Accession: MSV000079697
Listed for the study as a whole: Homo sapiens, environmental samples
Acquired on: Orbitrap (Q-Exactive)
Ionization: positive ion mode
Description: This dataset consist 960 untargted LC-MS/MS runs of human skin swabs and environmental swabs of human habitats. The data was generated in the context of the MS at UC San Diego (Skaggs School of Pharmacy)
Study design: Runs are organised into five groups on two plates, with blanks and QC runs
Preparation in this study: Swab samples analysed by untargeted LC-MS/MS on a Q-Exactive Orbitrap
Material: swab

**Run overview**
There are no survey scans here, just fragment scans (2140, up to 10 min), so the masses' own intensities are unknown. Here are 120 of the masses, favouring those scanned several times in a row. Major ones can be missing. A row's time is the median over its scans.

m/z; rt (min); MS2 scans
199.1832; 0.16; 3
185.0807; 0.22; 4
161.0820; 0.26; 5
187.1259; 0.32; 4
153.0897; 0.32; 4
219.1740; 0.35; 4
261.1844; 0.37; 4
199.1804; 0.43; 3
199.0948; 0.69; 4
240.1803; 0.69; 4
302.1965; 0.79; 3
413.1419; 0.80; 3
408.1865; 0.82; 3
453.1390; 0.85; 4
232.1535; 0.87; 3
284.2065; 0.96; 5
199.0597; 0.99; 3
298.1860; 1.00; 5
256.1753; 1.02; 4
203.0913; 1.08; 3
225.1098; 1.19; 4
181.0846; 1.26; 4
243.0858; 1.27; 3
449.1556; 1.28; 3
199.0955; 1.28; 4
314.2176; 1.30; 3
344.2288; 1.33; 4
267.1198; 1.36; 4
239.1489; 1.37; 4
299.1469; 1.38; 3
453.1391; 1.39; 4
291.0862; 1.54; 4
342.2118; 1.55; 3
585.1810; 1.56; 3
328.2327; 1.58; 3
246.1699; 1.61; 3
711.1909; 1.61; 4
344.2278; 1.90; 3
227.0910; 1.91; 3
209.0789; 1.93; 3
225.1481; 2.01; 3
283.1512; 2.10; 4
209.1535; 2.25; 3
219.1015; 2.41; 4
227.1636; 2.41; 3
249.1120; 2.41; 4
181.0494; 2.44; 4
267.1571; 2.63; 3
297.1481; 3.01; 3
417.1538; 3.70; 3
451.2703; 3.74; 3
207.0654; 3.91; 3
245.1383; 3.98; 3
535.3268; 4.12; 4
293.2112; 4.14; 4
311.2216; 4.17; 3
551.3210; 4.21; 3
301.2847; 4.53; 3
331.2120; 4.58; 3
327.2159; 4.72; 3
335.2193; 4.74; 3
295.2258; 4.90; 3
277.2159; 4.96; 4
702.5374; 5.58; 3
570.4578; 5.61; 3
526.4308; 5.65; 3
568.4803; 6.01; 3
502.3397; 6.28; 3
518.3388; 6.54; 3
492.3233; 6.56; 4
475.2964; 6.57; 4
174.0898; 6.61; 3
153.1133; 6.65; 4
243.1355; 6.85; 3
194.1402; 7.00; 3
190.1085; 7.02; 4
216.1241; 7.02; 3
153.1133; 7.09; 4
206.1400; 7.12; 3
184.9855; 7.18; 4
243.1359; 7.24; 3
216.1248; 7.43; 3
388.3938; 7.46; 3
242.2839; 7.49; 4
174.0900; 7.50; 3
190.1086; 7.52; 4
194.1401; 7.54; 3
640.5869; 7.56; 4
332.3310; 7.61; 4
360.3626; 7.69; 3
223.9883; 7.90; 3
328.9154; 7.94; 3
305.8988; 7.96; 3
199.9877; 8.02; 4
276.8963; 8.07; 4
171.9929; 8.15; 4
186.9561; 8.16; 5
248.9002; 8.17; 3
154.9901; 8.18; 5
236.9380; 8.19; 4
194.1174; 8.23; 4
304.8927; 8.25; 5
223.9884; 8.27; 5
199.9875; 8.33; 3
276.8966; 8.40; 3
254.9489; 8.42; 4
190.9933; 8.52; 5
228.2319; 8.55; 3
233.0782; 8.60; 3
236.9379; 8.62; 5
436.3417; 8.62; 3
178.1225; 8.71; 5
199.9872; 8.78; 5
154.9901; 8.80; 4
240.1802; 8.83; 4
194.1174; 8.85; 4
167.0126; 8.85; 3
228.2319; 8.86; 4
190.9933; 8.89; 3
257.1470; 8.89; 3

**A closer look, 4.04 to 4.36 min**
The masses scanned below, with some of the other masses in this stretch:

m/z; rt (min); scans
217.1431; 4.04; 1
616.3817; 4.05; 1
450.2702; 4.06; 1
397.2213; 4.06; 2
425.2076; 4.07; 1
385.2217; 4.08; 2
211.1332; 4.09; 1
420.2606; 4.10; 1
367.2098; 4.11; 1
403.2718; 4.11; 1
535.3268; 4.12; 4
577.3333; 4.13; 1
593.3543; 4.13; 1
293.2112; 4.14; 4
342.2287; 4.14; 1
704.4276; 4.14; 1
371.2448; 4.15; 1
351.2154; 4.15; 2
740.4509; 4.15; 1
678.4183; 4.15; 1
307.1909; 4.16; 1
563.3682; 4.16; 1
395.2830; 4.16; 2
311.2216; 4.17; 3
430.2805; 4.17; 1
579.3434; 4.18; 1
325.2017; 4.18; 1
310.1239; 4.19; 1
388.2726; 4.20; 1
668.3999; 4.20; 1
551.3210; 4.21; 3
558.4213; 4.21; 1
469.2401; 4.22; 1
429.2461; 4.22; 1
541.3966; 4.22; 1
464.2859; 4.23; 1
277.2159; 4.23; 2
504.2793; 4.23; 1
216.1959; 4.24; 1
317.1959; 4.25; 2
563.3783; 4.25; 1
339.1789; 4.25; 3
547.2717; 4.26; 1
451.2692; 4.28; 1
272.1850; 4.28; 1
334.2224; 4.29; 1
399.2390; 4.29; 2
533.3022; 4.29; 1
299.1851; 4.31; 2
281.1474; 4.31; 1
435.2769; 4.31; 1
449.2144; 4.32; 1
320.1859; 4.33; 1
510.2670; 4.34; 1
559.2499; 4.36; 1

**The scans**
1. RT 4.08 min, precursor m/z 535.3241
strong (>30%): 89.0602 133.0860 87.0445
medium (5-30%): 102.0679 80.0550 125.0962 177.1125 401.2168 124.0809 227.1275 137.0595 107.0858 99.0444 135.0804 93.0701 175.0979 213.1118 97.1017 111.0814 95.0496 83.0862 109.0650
Low-mass fragments fit 125.0962 C8H13O+, 109.0650 C7H9O+, 107.0858 C8H11+, 99.0444 C5H7O2+, 97.1017 C7H13+, 95.0496 C6H7O+, 93.0701 C7H9+, 89.0602 C4H9O2+, 87.0445 C4H7O2+, 83.0862 C6H11+. Ranked ion formulas (unconfirmed): C30H47O8+, score 0.18; C28H48NaO8+, score 0.14.

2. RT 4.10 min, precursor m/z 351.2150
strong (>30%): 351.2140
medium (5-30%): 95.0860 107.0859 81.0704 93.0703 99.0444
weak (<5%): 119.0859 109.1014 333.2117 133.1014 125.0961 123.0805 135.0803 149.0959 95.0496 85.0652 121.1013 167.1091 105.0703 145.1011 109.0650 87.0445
Best ion formula, uncertain: C18H32NaO5+.
Annotated peaks:
  m/z 351.2140 C18H32NaO5+ precursor
  m/z 149.0959 C10H13O+
  m/z 145.1011 C11H13+
  m/z 135.0803 C9H11O+
  m/z 125.0961 C8H13O+
  m/z 123.0805 C8H11O+
  m/z 121.1013 C9H13+
  m/z 119.0859 C9H11+
  m/z 109.1014 C8H13+
  m/z 109.0650 C7H9O+
  m/z 107.0859 C8H11+
  m/z 105.0703 C8H9+
  m/z 99.0444 C5H7O2+
  m/z 95.0860 C7H11+
  m/z 95.0496 C6H7O+
  m/z 93.0703 C7H9+
  m/z 87.0445 C4H7O2+
  m/z 85.0652 C5H9O+
  m/z 81.0704 C6H9+

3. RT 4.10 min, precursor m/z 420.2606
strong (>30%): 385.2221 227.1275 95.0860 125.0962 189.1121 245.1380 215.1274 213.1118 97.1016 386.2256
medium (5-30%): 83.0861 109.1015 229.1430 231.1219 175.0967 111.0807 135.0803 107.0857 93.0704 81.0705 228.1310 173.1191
Best ion formula, uncertain: C20H38NO8+.
Annotated peaks:
  m/z 385.2221 C20H33O7+ (H2O + NH3 lost)
  m/z 245.1380 C12H21O5+ (C8H17NO3 lost)
  m/z 229.1430 C12H21O4+ (C8H17NO4 lost)
  m/z 227.1275 C12H19O4+ (C8H19NO4 lost)
  m/z 215.1274 C11H19O4+
  m/z 213.1118 C11H17O4+
  m/z 189.1121 C9H17O4+
  m/z 175.0967 C8H15O4+
  m/z 135.0803 C9H11O+
  m/z 125.0962 C8H13O+
  m/z 111.0807 C7H11O+
  m/z 109.1015 C8H13+
  m/z 107.0857 C8H11+
  m/z 97.1016 C7H13+
  m/z 95.0860 C7H11+
  m/z 93.0704 C7H9+
  m/z 83.0861 C6H11+
  m/z 81.0705 C6H9+

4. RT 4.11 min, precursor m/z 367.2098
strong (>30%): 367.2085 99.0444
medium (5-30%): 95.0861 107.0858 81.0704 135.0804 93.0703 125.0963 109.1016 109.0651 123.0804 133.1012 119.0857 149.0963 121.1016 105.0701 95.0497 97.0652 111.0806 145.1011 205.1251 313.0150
Low-mass fragments fit 149.0963 C10H13O+, 145.1011 C11H13+, 125.0963 C8H13O+, 121.1016 C9H13+, 119.0857 C9H11+, 111.0806 C7H11O+, 109.1016 C8H13+, 109.0651 C7H9O+, 107.0858 C8H11+, 105.0701 C8H9+, 99.0444 C5H7O2+, 97.0652 C6H9O+, 95.0861 C7H11+, 95.0497 C6H7O+, 93.0703 C7H9+, 81.0704 C6H9+. Ranked ion formulas (unconfirmed): C20H31O6+, score 0.44. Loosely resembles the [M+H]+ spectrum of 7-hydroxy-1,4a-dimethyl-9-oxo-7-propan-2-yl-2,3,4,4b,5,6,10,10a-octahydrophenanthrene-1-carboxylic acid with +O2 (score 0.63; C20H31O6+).

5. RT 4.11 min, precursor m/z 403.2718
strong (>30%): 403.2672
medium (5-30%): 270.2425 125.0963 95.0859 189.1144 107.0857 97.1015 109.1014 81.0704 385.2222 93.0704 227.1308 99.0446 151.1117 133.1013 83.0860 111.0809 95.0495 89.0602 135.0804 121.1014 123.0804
Low-mass fragments fit 125.0963 C8H13O+, 121.1014 C9H13+, 111.0809 C7H11O+, 109.1014 C8H13+, 107.0857 C8H11+, 99.0446 C5H7O2+, 97.1015 C7H13+, 95.0859 C7H11+, 95.0495 C6H7O+, 93.0704 C7H9+, 89.0602 C4H9O2+, 83.0860 C6H11+, 81.0704 C6H9+.

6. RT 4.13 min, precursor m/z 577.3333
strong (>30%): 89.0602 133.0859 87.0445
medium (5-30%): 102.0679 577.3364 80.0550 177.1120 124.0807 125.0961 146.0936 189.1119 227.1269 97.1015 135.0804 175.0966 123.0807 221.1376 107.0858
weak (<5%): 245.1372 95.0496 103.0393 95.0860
Best ion formula, uncertain: C30H50NaO9+. This ion alone may not settle the call.
Annotated peaks:
  m/z 577.3364 C30H50NaO9+ precursor
  m/z 245.1372 C10H22NaO5+
  m/z 189.1119 C9H17O4+
  m/z 177.1120 C8H17O4+
  m/z 175.0966 C8H15O4+
  m/z 135.0804 C9H11O+
  m/z 125.0961 C8H13O+
  m/z 123.0807 C8H11O+
  m/z 107.0858 C8H11+
  m/z 103.0393 C4H7O3+
  m/z 97.1015 C7H13+
  m/z 95.0860 C7H11+
  m/z 95.0496 C6H7O+
  m/z 89.0602 C4H9O2+
  m/z 87.0445 C4H7O2+

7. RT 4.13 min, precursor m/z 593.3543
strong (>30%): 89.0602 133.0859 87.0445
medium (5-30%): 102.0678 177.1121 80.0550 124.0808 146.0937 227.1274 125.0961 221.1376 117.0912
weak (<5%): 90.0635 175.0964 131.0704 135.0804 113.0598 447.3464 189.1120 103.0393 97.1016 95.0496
Low-mass fragments fit 117.0912 C6H13O2+, 89.0602 C4H9O2+, 87.0445 C4H7O2+. Ranked ion formulas (unconfirmed): C29H53O12+, score 0.20.

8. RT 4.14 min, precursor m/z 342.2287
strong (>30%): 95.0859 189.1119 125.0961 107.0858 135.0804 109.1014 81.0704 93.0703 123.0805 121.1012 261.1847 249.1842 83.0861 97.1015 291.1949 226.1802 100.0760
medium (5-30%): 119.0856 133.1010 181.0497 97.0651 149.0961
Best ion formula, uncertain: C18H32NO5+.
Annotated peaks:
  m/z 261.1847 C17H25O2+
  m/z 249.1842 C16H25O2+ (C2H7NO3 lost)
  m/z 226.1802 C13H24NO2+ (C5H8O3 lost)
  m/z 189.1119 C9H17O4+ (C9H15NO lost)
  m/z 181.0497 C9H9O4+
  m/z 149.0961 C10H13O+ (C8H19NO4 lost)
  m/z 135.0804 C9H11O+
  m/z 125.0961 C8H13O+
  m/z 123.0805 C8H11O+
  m/z 121.1012 C9H13+
  m/z 119.0856 C9H11+
  m/z 109.1014 C8H13+
  m/z 107.0858 C8H11+
  m/z 100.0760 C5H10NO+
  m/z 97.1015 C7H13+
  m/z 97.0651 C6H9O+
  m/z 95.0859 C7H11+
  m/z 93.0703 C7H9+
  m/z 83.0861 C6H11+
  m/z 81.0704 C6H9+

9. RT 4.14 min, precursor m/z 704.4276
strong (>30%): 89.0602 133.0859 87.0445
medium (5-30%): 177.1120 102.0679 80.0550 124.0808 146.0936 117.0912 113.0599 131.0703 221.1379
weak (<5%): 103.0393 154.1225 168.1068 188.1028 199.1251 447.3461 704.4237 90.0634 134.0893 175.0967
Low-mass fragments fit 117.0912 C6H13O2+, 113.0599 C6H9O2+, 89.0602 C4H9O2+, 87.0445 C4H7O2+.

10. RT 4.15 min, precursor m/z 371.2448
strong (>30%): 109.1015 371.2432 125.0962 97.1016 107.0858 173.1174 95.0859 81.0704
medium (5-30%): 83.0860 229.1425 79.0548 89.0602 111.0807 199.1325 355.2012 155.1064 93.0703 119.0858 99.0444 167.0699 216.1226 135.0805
Low-mass fragments fit 135.0805 C9H11O+, 125.0962 C8H13O+, 119.0858 C9H11+, 111.0807 C7H11O+, 109.1015 C8H13+, 107.0858 C8H11+, 99.0444 C5H7O2+, 97.1016 C7H13+, 95.0859 C7H11+, 93.0703 C7H9+, 89.0602 C4H9O2+, 83.0860 C6H11+, 81.0704 C6H9+, 79.0548 C6H7+.

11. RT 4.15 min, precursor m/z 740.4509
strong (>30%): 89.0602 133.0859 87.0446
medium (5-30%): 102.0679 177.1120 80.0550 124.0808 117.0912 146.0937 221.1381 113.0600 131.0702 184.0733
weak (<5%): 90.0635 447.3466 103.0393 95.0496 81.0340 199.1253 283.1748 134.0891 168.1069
Low-mass fragments fit 117.0912 C6H13O2+, 113.0600 C6H9O2+, 89.0602 C4H9O2+, 87.0446 C4H7O2+. Ranked ion formulas (unconfirmed): C39H67NO10P+, score 0.19.

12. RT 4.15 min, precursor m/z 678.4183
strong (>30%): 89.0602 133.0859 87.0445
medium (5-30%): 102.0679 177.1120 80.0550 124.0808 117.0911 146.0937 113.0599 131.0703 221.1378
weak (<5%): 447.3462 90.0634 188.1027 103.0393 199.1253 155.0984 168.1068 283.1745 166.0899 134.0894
Low-mass fragments fit 117.0911 C6H13O2+, 113.0599 C6H9O2+, 89.0602 C4H9O2+, 87.0445 C4H7O2+.

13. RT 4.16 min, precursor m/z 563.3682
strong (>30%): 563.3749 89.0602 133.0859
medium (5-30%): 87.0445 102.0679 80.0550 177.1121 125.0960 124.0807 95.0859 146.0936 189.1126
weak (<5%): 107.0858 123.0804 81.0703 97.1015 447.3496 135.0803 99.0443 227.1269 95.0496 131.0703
Low-mass fragments fit 131.0703 C6H11O3+, 107.0858 C8H11+, 99.0443 C5H7O2+, 97.1015 C7H13+, 95.0859 C7H11+, 95.0496 C6H7O+, 89.0602 C4H9O2+, 87.0445 C4H7O2+, 81.0703 C6H9+.

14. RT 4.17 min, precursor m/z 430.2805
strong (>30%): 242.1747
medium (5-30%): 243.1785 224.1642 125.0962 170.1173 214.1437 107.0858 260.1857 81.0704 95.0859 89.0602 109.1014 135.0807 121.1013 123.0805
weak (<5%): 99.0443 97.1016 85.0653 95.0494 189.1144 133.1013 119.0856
C22H40NO7+; most likely C22H39NO7 as [M+H]+. No structure assigned.
Annotated peaks:
  m/z 260.1857 C13H26NO4+ (C9H14O3 lost)
  m/z 242.1747 C13H24NO3+ (C9H16O4 lost)
  m/z 224.1642 C13H22NO2+
  m/z 214.1437 C11H20NO3+
  m/z 170.1173 C9H16NO2+
  m/z 135.0807 C9H11O+
  m/z 125.0962 C8H13O+
  m/z 123.0805 C8H11O+
  m/z 121.1013 C9H13+
  m/z 119.0856 C9H11+
  m/z 109.1014 C8H13+
  m/z 107.0858 C8H11+
  m/z 99.0443 C5H7O2+
  m/z 97.1016 C7H13+
  m/z 95.0859 C7H11+
  m/z 95.0494 C6H7O+
  m/z 89.0602 C4H9O2+
  m/z 85.0653 C5H9O+
  m/z 81.0704 C6H9+

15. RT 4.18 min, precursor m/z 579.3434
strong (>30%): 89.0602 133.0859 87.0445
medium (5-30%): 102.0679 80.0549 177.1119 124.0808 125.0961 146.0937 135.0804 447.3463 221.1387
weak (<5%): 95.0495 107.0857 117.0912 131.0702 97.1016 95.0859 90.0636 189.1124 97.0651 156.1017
Low-mass fragments fit 89.0602 C4H9O2+, 87.0445 C4H7O2+. Ranked ion formulas (unconfirmed): C32H52O7P+, score 0.40.

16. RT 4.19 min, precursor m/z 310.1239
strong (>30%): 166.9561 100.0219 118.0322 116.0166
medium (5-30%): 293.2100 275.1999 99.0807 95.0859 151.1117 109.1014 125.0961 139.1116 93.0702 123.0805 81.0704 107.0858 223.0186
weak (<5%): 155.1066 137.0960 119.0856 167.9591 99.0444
Low-mass fragments fit 125.0961 C8H13O+, 123.0805 C8H11O+, 109.1014 C8H13+, 107.0858 C8H11+, 99.0807 C6H11O+, 95.0859 C7H11+, 93.0702 C7H9+, 81.0704 C6H9+.

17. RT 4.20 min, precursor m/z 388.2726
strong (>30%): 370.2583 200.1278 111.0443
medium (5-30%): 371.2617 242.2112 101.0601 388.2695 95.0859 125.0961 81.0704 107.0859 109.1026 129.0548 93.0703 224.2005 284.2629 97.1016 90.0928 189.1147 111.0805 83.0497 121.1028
Low-mass fragments fit 129.0548 C6H9O3+, 125.0961 C8H13O+, 111.0805 C7H11O+, 111.0443 C6H7O2+, 107.0859 C8H11+, 101.0601 C5H9O2+, 97.1016 C7H13+, 95.0859 C7H11+, 93.0703 C7H9+, 83.0497 C5H7O+, 81.0704 C6H9+.

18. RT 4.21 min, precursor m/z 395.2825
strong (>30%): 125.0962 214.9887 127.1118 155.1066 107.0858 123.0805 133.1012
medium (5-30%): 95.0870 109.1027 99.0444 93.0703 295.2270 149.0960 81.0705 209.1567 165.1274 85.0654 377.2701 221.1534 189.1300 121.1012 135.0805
Low-mass fragments fit 135.0805 C9H11O+, 127.1118 C8H15O+, 125.0962 C8H13O+, 123.0805 C8H11O+, 121.1012 C9H13+, 107.0858 C8H11+, 99.0444 C5H7O2+, 93.0703 C7H9+, 85.0654 C5H9O+, 81.0705 C6H9+.

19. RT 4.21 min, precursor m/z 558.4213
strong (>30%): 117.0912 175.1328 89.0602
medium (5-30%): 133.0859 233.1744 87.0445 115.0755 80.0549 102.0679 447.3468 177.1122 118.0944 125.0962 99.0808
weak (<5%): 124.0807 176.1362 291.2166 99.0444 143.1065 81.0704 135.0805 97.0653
C27H60NO10+; most likely C27H56O10 as [M+NH4]+. No structure assigned. This scan alone may not settle the call.
Structure candidates for C27H56O10 [M+NH4]+, most likely first:
  PPG (9), CC(O)COC(C)COC(C)COC(C)COC(C)COC(C)COC(C)COC(C)COC(C)CO: 14%
  not listed: 86%
Annotated peaks:
  m/z 233.1744 C12H25O4+
  m/z 177.1122 C8H17O4+
  m/z 175.1328 C9H19O3+
  m/z 125.0962 C8H13O+
  m/z 117.0912 C6H13O2+
  m/z 115.0755 C6H11O2+
  m/z 99.0808 C6H11O+
  m/z 89.0602 C4H9O2+
  m/z 87.0445 C4H7O2+

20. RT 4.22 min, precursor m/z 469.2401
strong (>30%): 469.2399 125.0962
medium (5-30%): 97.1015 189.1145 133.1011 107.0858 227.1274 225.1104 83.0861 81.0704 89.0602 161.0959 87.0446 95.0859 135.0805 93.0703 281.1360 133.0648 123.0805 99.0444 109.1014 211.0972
C22H38NaO9+; most likely C22H38O9 as [M+Na]+. No structure assigned. This scan alone may not settle the call.
Annotated peaks:
  m/z 469.2399 C22H38NaO9+ precursor
  m/z 281.1360 C13H22NaO5+ (C9H16O4 lost)
  m/z 227.1274 C12H19O4+
  m/z 225.1104 C10H18NaO4+
  m/z 211.0972 C11H15O4+
  m/z 161.0959 C11H13O+
  m/z 135.0805 C9H11O+
  m/z 133.0648 C9H9O+
  m/z 125.0962 C8H13O+
  m/z 123.0805 C8H11O+
  m/z 109.1014 C8H13+
  m/z 107.0858 C8H11+
  m/z 99.0444 C5H7O2+
  m/z 97.1015 C7H13+
  m/z 95.0859 C7H11+
  m/z 93.0703 C7H9+
  m/z 89.0602 C4H9O2+
  m/z 87.0446 C4H7O2+
  m/z 83.0861 C6H11+
  m/z 81.0704 C6H9+

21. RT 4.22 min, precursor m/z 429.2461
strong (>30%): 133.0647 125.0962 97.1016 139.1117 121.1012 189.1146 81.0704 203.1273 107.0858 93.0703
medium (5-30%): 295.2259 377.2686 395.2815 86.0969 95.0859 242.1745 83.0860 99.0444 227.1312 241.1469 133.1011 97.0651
Low-mass fragments fit 125.0962 C8H13O+, 121.1012 C9H13+, 107.0858 C8H11+, 99.0444 C5H7O2+, 97.1016 C7H13+, 97.0651 C6H9O+, 95.0859 C7H11+, 93.0703 C7H9+, 86.0969 C5H12N+, 83.0860 C6H11+, 81.0704 C6H9+.

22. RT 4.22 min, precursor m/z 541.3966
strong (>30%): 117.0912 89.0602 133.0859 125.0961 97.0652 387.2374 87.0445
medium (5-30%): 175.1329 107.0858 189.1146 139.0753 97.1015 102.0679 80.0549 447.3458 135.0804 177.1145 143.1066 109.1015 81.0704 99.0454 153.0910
Elutes with scan 19, and together they fit one molecule, C27H56O10, as [M+NH4]+ there and [M+H]+ here. [M+H]+ of C27H56O10; a weak lead is PPG (9), CC(O)COC(C)COC(C)COC(C)COC(C)COC(C)COC(C)COC(C)COC(C)CO or something close to it.
Structure candidates for C27H56O10 [M+H]+, most likely first:
  PPG (9), CC(O)COC(C)COC(C)COC(C)COC(C)COC(C)COC(C)COC(C)COC(C)CO: 32%
  not listed: 68%
Annotated peaks:
  m/z 175.1329 C9H19O3+
  m/z 153.0910 C9H13O2+
  m/z 143.1066 C8H15O2+
  m/z 139.0753 C8H11O2+
  m/z 135.0804 C9H11O+
  m/z 125.0961 C8H13O+
  m/z 117.0912 C6H13O2+
  m/z 109.1015 C8H13+
  m/z 107.0858 C8H11+
  m/z 97.1015 C7H13+
  m/z 97.0652 C6H9O+
  m/z 89.0602 C4H9O2+
  m/z 87.0445 C4H7O2+
  m/z 81.0704 C6H9+

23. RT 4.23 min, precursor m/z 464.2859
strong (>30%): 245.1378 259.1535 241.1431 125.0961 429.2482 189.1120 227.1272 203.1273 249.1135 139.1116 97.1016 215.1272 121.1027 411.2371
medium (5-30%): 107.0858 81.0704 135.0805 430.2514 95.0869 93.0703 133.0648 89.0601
Elutes with scan 20, and together they fit one molecule, C22H38O9, as [M+Na]+ there and [M+NH4]+ here. So this ion is probably C22H42NO9+.
Annotated peaks:
  m/z 429.2482 C22H37O8+ (H2O + NH3 lost)
  m/z 411.2371 C22H35O7+ (2 H2O + NH3 lost)
  m/z 259.1535 C13H23O5+
  m/z 249.1135 C14H17O4+
  m/z 245.1378 C12H21O5+
  m/z 241.1431 C13H21O4+
  m/z 227.1272 C12H19O4+
  m/z 215.1272 C11H19O4+
  m/z 203.1273 C10H19O4+
  m/z 189.1120 C9H17O4+
  m/z 139.1116 C9H15O+
  m/z 135.0805 C9H11O+
  m/z 133.0648 C9H9O+
  m/z 125.0961 C8H13O+
  m/z 107.0858 C8H11+
  m/z 97.1016 C7H13+
  m/z 93.0703 C7H9+
  m/z 89.0601 C4H9O2+
  m/z 81.0704 C6H9+

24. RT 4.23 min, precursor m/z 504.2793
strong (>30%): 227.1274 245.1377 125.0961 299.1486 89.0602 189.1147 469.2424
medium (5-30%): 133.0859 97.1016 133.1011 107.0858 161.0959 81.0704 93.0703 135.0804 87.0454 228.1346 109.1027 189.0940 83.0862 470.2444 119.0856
Best ion formula, uncertain: C24H42NO10+. This ion alone may not settle the call.
Annotated peaks:
  m/z 469.2424 C24H37O9+ (H2O + NH3 lost)
  m/z 299.1486 C15H23O6+
  m/z 245.1377 C12H21O5+
  m/z 227.1274 C12H19O4+
  m/z 189.1147 C12H15NO+•
  m/z 161.0959 C11H13O+
  m/z 135.0804 C9H11O+
  m/z 125.0961 C8H13O+
  m/z 119.0856 C9H11+
  m/z 107.0858 C8H11+
  m/z 97.1016 C7H13+
  m/z 93.0703 C7H9+
  m/z 89.0602 C4H9O2+
  m/z 83.0862 C6H11+
  m/z 81.0704 C6H9+

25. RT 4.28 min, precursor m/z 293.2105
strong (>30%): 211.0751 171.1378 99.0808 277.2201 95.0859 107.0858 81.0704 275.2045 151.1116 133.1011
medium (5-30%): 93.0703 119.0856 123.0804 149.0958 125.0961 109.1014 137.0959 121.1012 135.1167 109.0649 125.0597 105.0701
Ion formula C18H29O3+; adduct and structure open.
Annotated peaks:
  m/z 171.1378 C10H19O2+ (C8H10O lost)
  m/z 151.1116 C10H15O+ (C8H14O2 lost)
  m/z 149.0958 C10H13O+ (C8H16O2 lost)
  m/z 137.0959 C9H13O+ (C9H16O2 lost)
  m/z 135.1167 C10H15+ (C8H14O3 lost)
  m/z 125.0961 C8H13O+ (C10H16O2 lost)
  m/z 125.0597 C7H9O2+ (C11H20O lost)
  m/z 123.0804 C8H11O+ (C10H18O2 lost)
  m/z 121.1012 C9H13+ (C9H16O3 lost)
  m/z 119.0856 C9H11+ (C9H18O3 lost)
  m/z 109.1014 C8H13+ (C10H16O3 lost)
  m/z 109.0649 C7H9O+ (C11H20O2 lost)
  m/z 107.0858 C8H11+ (C10H18O3 lost)
  m/z 105.0701 C8H9+ (C10H20O3 lost)
  m/z 99.0808 C6H11O+ (C12H18O2 lost)
  m/z 95.0859 C7H11+ (C11H18O3 lost)
  m/z 93.0703 C7H9+
  m/z 81.0704 C6H9+

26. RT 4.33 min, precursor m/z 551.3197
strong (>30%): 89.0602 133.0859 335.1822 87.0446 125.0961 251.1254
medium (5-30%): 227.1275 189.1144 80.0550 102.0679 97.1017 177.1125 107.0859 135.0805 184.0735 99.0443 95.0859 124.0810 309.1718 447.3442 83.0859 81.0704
Low-mass fragments fit 135.0805 C9H11O+, 125.0961 C8H13O+, 107.0859 C8H11+, 99.0443 C5H7O2+, 97.1017 C7H13+, 95.0859 C7H11+, 89.0602 C4H9O2+, 87.0446 C4H7O2+, 83.0859 C6H11+, 81.0704 C6H9+.

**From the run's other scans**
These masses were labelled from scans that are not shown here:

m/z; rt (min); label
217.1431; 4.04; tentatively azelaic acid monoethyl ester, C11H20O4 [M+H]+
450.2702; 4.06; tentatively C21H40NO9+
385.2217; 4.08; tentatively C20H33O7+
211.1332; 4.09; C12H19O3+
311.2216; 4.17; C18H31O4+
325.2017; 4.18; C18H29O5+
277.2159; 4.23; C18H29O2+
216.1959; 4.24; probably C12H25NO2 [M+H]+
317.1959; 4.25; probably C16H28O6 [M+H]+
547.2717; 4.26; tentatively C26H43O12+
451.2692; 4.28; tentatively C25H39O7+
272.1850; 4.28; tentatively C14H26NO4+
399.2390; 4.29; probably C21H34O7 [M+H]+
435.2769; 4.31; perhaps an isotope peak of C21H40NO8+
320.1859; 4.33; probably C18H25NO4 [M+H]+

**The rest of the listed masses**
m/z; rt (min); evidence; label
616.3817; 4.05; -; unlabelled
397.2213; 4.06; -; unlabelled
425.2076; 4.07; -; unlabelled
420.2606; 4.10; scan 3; tentatively C20H38NO8+
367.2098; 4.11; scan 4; unlabelled
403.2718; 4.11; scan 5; unlabelled
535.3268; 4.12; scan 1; unlabelled
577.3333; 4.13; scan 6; tentatively C30H50NaO9+
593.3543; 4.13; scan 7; unlabelled
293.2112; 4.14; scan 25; C18H29O3+
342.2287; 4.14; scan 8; tentatively C18H32NO5+
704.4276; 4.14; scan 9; unlabelled
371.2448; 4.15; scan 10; unlabelled
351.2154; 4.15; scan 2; tentatively C18H32NaO5+
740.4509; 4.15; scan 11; unlabelled
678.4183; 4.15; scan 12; unlabelled
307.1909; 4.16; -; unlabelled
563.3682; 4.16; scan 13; unlabelled
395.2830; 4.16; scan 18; unlabelled
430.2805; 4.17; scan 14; probably C22H39NO7 [M+H]+
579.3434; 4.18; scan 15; unlabelled
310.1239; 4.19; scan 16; unlabelled
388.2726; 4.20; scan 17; unlabelled
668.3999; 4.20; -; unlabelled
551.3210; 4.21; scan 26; unlabelled
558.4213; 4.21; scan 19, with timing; probably [M+NH4]+ of the molecule that gives 541.3966 (tentatively PPG (9) or an isomer), usually a lab contaminant
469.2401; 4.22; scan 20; probably C22H38O9 [M+Na]+
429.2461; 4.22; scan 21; unlabelled
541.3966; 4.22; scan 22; tentatively PPG (9) or an isomer, C27H56O10 [M+H]+, usually a lab contaminant
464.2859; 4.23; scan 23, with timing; probably [M+NH4]+ of the molecule that gives 469.2401 (C22H38O9)
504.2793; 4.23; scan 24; tentatively C24H42NO10+
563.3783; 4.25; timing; probably [M+Na]+ of the molecule that gives 541.3966 (tentatively PPG (9) or an isomer), usually a lab contaminant
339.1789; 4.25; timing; probably [M+Na]+ of the molecule that gives 317.1959 (C16H28O6)
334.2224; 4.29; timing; probably [M+NH4]+ of the molecule that gives 317.1959 (C16H28O6)
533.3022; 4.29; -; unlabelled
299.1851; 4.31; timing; probably [M+H-H2O]+ of the molecule that gives 317.1959 (C16H28O6)
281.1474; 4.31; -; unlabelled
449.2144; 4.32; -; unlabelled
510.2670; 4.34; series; probably an ethoxylated polymer, in a series 44.026 Da apart in neutral mass
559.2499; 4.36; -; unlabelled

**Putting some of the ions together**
- At 4.22 min, 2 masses probably come from one molecule, C22H38O9: 469.2401 [M+Na]+ and 464.2859 [M+NH4]+.
- At 4.22 min, 3 masses probably come from one molecule, tentatively PPG (9) or an isomer (C27H56O10), usually a lab contaminant: 541.3966 [M+H]+, 563.3783 [M+Na]+ and 558.4213 [M+NH4]+.
- At 4.25 min, 4 masses probably come from one molecule, C16H28O6: 317.1959 [M+H]+, 339.1789 [M+Na]+, 334.2224 [M+NH4]+ and 299.1851 [M+H-H2O]+.